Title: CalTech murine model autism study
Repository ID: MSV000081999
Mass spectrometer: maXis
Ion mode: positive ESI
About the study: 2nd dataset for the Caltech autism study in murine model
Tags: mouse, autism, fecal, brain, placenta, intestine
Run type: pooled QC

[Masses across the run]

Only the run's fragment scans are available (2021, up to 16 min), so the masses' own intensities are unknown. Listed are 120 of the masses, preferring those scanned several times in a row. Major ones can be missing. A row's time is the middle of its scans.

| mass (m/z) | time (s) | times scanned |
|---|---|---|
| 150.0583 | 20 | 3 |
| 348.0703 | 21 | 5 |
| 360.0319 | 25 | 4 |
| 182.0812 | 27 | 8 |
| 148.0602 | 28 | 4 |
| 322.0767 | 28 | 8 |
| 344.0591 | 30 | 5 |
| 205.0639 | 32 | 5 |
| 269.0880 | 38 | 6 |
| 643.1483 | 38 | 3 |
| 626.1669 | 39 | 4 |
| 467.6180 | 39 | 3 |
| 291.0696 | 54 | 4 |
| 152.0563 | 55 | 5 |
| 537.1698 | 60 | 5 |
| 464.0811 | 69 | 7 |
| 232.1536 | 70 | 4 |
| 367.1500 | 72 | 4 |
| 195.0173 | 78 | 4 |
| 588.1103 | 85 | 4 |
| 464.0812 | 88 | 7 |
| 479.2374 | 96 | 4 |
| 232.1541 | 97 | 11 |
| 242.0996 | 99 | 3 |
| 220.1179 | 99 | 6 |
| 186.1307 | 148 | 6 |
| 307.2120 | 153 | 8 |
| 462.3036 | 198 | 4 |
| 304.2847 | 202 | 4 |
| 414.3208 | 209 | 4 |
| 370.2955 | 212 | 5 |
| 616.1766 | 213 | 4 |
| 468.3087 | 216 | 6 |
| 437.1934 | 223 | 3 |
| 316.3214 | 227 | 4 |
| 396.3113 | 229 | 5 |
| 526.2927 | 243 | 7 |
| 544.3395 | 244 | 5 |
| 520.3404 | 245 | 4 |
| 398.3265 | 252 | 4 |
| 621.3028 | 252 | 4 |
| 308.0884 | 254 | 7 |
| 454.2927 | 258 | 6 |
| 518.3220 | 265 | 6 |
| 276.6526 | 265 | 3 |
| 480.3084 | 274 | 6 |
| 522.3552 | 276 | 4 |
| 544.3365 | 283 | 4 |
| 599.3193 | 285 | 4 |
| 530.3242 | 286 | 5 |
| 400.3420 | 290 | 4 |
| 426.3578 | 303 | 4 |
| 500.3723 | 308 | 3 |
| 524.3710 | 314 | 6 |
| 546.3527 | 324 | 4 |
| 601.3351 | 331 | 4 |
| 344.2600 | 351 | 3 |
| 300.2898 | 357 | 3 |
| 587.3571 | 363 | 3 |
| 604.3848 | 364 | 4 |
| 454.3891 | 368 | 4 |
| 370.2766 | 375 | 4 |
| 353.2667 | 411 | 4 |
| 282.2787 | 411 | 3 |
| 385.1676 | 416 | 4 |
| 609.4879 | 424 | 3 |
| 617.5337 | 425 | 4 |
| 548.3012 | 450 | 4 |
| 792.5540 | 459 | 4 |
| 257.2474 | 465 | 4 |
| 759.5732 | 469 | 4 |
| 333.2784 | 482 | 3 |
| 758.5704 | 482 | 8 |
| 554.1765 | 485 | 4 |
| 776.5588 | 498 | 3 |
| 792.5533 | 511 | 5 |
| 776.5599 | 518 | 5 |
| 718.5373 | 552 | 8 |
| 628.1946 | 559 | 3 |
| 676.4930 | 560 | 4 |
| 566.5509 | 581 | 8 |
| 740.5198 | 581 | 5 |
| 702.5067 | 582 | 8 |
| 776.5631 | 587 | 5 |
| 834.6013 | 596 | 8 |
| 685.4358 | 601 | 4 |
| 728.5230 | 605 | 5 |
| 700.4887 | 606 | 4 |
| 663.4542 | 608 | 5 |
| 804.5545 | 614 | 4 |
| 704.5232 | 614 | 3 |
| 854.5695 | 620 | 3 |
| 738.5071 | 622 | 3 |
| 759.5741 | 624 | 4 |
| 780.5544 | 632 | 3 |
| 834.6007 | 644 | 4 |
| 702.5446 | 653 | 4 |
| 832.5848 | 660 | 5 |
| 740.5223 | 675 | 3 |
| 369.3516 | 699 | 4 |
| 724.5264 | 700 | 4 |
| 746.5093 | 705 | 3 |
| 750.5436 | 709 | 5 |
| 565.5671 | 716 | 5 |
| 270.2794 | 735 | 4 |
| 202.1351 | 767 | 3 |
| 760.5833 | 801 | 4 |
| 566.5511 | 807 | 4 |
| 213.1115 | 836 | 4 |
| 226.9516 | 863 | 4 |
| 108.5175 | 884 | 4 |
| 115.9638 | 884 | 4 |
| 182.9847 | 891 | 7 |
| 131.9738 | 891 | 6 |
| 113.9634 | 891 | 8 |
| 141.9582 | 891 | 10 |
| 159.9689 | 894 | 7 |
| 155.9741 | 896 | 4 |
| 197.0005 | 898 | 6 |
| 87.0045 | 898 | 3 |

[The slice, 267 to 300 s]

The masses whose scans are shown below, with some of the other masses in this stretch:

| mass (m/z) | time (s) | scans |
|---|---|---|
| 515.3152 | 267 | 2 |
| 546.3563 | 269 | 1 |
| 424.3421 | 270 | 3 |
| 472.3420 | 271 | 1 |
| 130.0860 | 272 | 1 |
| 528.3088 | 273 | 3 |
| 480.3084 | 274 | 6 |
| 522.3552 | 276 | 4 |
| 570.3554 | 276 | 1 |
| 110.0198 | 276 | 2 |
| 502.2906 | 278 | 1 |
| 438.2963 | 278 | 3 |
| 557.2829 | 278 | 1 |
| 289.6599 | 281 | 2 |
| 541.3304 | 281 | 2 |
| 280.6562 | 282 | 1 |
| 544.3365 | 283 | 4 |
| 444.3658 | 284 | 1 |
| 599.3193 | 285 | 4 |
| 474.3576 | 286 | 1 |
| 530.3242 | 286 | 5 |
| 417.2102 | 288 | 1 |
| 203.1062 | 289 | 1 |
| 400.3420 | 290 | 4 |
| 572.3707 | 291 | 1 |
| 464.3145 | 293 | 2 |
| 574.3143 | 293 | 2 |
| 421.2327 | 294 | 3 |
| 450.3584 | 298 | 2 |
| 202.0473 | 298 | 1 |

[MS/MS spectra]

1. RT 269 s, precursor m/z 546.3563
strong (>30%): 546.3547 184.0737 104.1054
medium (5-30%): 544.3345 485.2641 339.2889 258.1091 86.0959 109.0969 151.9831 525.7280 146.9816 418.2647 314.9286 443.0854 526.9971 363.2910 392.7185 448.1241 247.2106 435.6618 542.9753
Tentatively the lipid LPC 20:3 (C28H52NO7P, [M+H]+). (p = 0.58).
Fragment ions:
- 546.3547 = C28H53NO7P+ precursor
- 339.2889 = C21H39O3+
- 258.1091 = C8H21NO6P+
- 184.0737 = C5H15NO4P+
- 86.0959 = C5H12N+

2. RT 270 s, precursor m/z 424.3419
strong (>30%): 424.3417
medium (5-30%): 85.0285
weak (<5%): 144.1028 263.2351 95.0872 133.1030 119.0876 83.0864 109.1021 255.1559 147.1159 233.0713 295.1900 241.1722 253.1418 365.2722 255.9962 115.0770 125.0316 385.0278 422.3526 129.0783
The ion is C25H46NO4+. This scan alone may not settle the call. (p = 0.93).
Fragment ions:
- 424.3417 = C25H46NO4+ precursor
- 295.1900 = C17H27O4+
- 147.1159 = C11H15+
- 85.0285 = C4H5O2+

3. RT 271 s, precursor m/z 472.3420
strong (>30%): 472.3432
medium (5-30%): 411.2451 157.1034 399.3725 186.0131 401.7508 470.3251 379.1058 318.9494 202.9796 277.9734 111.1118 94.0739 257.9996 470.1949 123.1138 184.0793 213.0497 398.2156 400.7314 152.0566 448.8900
Best ion formula, uncertain: C29H46NO4+. This scan alone may not settle the call.

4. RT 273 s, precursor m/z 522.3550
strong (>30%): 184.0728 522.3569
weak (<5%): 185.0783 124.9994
The ion is C26H53NO7P+. (p = 1.00). Class: Glycerophospholipids.
Fragment ions:
- 522.3569 = C26H53NO7P+ precursor
- 184.0728 = C5H15NO4P+

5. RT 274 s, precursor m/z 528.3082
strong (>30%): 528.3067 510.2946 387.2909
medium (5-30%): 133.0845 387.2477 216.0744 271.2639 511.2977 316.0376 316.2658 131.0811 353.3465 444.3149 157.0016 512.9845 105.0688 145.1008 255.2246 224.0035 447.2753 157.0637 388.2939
LPE 22:5, C27H46NO7P, [M+H]+; lysophosphatidylethanolamine by its class-specific fragments. Double-bond position and branching are not determined.
Fragment ions:
- 528.3067 = C27H47NO7P+ precursor
- 271.2639 = C17H35O2+
- 157.0637 = C11H9O+
- 145.1008 = C11H13+
- 105.0688 = C8H9+

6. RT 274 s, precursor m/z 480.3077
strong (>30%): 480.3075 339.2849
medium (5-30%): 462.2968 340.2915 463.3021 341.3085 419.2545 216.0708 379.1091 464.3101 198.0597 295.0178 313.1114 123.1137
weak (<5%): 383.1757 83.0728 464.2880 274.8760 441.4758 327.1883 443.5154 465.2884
The ion is C23H47NO7P+.

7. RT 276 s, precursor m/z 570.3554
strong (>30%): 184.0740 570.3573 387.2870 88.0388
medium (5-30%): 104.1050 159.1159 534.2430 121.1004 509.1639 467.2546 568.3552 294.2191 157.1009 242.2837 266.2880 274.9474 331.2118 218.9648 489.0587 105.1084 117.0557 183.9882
Likely formula C30H52NO7P ([M+H]+, ion C30H53NO7P+). (p = 0.74). Class: Glycerophospholipids.
Fragment ions:
- 467.2546 = C25H40O6P+
- 387.2870 = C25H39O3+
- 294.2191 = C14H33NO3P+
- 242.2837 = C16H36N+
- 184.0740 = C5H15NO4P+
- 159.1159 = C12H15+
- 157.1009 = C12H13+
- 121.1004 = C9H13+
- 88.0388 = C3H6NO2+

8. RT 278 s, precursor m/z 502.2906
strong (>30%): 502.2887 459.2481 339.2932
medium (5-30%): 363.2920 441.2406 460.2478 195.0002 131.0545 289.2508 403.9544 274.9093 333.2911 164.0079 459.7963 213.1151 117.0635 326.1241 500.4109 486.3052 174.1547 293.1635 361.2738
Probably LPE 18:1, C23H46NO7P, as [M+Na]+.

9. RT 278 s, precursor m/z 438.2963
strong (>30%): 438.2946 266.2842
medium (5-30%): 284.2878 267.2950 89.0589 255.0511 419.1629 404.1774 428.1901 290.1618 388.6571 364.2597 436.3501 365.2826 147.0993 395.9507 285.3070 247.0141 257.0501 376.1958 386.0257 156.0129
The ion is C21H45NO6P+. This scan alone may not settle the call.

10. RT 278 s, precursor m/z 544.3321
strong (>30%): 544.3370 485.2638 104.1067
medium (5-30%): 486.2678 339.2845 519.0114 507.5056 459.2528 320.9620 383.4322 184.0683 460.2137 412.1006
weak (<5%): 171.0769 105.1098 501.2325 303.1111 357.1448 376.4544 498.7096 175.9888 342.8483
Small ions: 104.1067 C5H14NO+. Often a marker: 104.1067 (choline); isomers are possible.

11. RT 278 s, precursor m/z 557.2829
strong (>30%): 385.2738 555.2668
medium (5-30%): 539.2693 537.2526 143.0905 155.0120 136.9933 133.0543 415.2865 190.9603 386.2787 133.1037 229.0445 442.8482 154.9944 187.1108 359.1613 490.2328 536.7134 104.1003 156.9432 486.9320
Unassigned.

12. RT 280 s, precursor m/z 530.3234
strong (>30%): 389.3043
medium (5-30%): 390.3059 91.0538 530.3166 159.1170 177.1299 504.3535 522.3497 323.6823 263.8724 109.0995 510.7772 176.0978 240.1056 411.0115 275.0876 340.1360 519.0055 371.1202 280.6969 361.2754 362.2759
Lipid: LPE 22:4 (C27H48NO7P, [M+H]+).
Fragment ions:
- 389.3043 = C25H41O3+
- 159.1170 = C12H15+
- 91.0538 = C7H7+

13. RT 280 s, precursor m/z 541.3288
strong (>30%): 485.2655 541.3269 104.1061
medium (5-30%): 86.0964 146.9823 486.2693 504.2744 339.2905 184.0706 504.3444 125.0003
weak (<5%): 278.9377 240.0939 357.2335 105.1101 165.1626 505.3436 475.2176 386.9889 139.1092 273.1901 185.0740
Precursor loses C4H8 to 485.2655. Small ions: 104.1061 C5H14NO+, 86.0964 C5H12N+. Often a marker: 104.1061 (choline); isomers are possible.

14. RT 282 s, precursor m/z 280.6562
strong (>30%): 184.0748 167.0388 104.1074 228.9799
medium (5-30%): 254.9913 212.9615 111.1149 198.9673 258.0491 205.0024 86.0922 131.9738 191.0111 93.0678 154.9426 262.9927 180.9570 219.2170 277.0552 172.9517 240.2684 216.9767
No confident match or formula.

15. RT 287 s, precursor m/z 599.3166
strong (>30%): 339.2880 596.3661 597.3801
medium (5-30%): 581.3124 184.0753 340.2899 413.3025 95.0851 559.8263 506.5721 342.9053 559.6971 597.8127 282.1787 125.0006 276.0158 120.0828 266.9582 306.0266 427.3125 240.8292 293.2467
Best ion formula, uncertain: C27H52O12P+. This scan alone may not settle the call.

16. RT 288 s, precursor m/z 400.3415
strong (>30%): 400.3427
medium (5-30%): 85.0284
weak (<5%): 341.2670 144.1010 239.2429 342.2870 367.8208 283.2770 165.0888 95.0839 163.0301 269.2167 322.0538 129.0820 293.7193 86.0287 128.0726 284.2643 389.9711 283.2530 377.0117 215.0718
acylcarnitine; CAR 16:0; C23H45NO4; [M+H]+.
Fragment ions:
- 400.3427 = C23H46NO4+ precursor
- 341.2670 = C20H37O4+ (C3H9N lost)
- 144.1010 = C7H14NO2+
- 85.0284 = C4H5O2+

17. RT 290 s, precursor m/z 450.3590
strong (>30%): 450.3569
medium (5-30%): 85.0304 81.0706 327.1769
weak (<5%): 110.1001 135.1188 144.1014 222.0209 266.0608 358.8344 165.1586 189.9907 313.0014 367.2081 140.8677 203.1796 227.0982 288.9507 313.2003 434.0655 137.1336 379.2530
Best ion formula, uncertain: C27H48NO4+. This scan alone may not settle the call.

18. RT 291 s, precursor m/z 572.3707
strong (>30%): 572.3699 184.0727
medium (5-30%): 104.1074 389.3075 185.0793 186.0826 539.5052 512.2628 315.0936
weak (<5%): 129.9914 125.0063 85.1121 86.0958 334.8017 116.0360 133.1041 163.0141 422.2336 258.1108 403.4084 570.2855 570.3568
[M+H]+ of LPC 22:4, C30H54NO7P (rule-based lipid annotation).
Fragment ions:
- 572.3699 = C30H55NO7P+ precursor
- 389.3075 = C28H39N+•
- 184.0727 = C5H15NO4P+
- 104.1074 = C5H14NO+
- 86.0958 = C5H12N+

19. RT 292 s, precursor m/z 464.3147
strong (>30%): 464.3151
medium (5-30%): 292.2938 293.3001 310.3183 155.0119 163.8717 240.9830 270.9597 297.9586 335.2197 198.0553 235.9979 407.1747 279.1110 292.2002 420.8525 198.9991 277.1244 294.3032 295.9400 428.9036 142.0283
Best ion formula, uncertain: C23H47NO6P+. This scan alone may not settle the call.

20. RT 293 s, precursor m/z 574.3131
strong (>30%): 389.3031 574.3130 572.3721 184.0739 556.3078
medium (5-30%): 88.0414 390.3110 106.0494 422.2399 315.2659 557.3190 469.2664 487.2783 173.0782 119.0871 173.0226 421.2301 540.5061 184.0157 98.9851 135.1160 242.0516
Probably LPS 22:4, C28H48NO9P, as [M+H]+.

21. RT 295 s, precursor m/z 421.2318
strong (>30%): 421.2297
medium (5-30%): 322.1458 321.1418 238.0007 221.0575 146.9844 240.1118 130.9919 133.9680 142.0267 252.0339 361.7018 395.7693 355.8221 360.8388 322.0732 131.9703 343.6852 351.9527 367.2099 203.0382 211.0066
Best ion formula, uncertain: C18H39NaO7P+.

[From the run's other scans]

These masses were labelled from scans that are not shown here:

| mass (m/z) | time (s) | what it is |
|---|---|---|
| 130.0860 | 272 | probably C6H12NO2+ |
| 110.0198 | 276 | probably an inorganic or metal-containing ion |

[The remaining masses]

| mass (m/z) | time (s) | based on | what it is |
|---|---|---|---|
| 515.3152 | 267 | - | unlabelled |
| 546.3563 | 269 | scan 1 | tentatively LPC 20:3, C28H52NO7P [M+H]+ |
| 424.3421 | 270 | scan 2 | probably C25H46NO4+ |
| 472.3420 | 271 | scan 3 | tentatively C29H46NO4+ |
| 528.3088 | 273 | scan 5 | LPE 22:5, C27H46NO7P [M+H]+ |
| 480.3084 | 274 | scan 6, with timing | probably [M+H]+ of the molecule that gives 502.2906 (likely LPE 18:1) |
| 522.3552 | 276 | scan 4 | C26H53NO7P+ |
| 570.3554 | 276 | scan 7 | probably C30H52NO7P [M+H]+ |
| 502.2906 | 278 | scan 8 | likely LPE 18:1, C23H46NO7P [M+Na]+ |
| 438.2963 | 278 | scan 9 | probably C21H45NO6P+ |
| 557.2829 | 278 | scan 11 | unlabelled |
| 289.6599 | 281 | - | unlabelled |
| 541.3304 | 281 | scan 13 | unlabelled |
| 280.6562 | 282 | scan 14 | unlabelled |
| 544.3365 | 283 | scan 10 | unlabelled |
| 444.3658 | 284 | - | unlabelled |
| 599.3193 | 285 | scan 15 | tentatively C27H52O12P+ |
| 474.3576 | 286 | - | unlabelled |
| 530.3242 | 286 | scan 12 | LPE 22:4, C27H48NO7P [M+H]+ |
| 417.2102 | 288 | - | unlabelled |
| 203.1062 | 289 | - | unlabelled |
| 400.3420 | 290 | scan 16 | CAR 16:0, C23H45NO4 [M+H]+ |
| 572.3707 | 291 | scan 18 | LPC 22:4, C30H54NO7P [M+H]+ |
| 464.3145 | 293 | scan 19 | tentatively C23H47NO6P+ |
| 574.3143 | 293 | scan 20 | likely LPS 22:4, C28H48NO9P [M+H]+ |
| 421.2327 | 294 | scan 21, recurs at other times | tentatively C18H39NaO7P+ (perhaps background, or a peak's tail) |
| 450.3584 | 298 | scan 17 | tentatively C27H48NO4+ |
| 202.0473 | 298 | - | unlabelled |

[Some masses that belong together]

- At 278 s, 2 masses probably come from one molecule, likely LPE 18:1 (C23H46NO7P): 502.2906 [M+Na]+ and 480.3084 [M+H]+.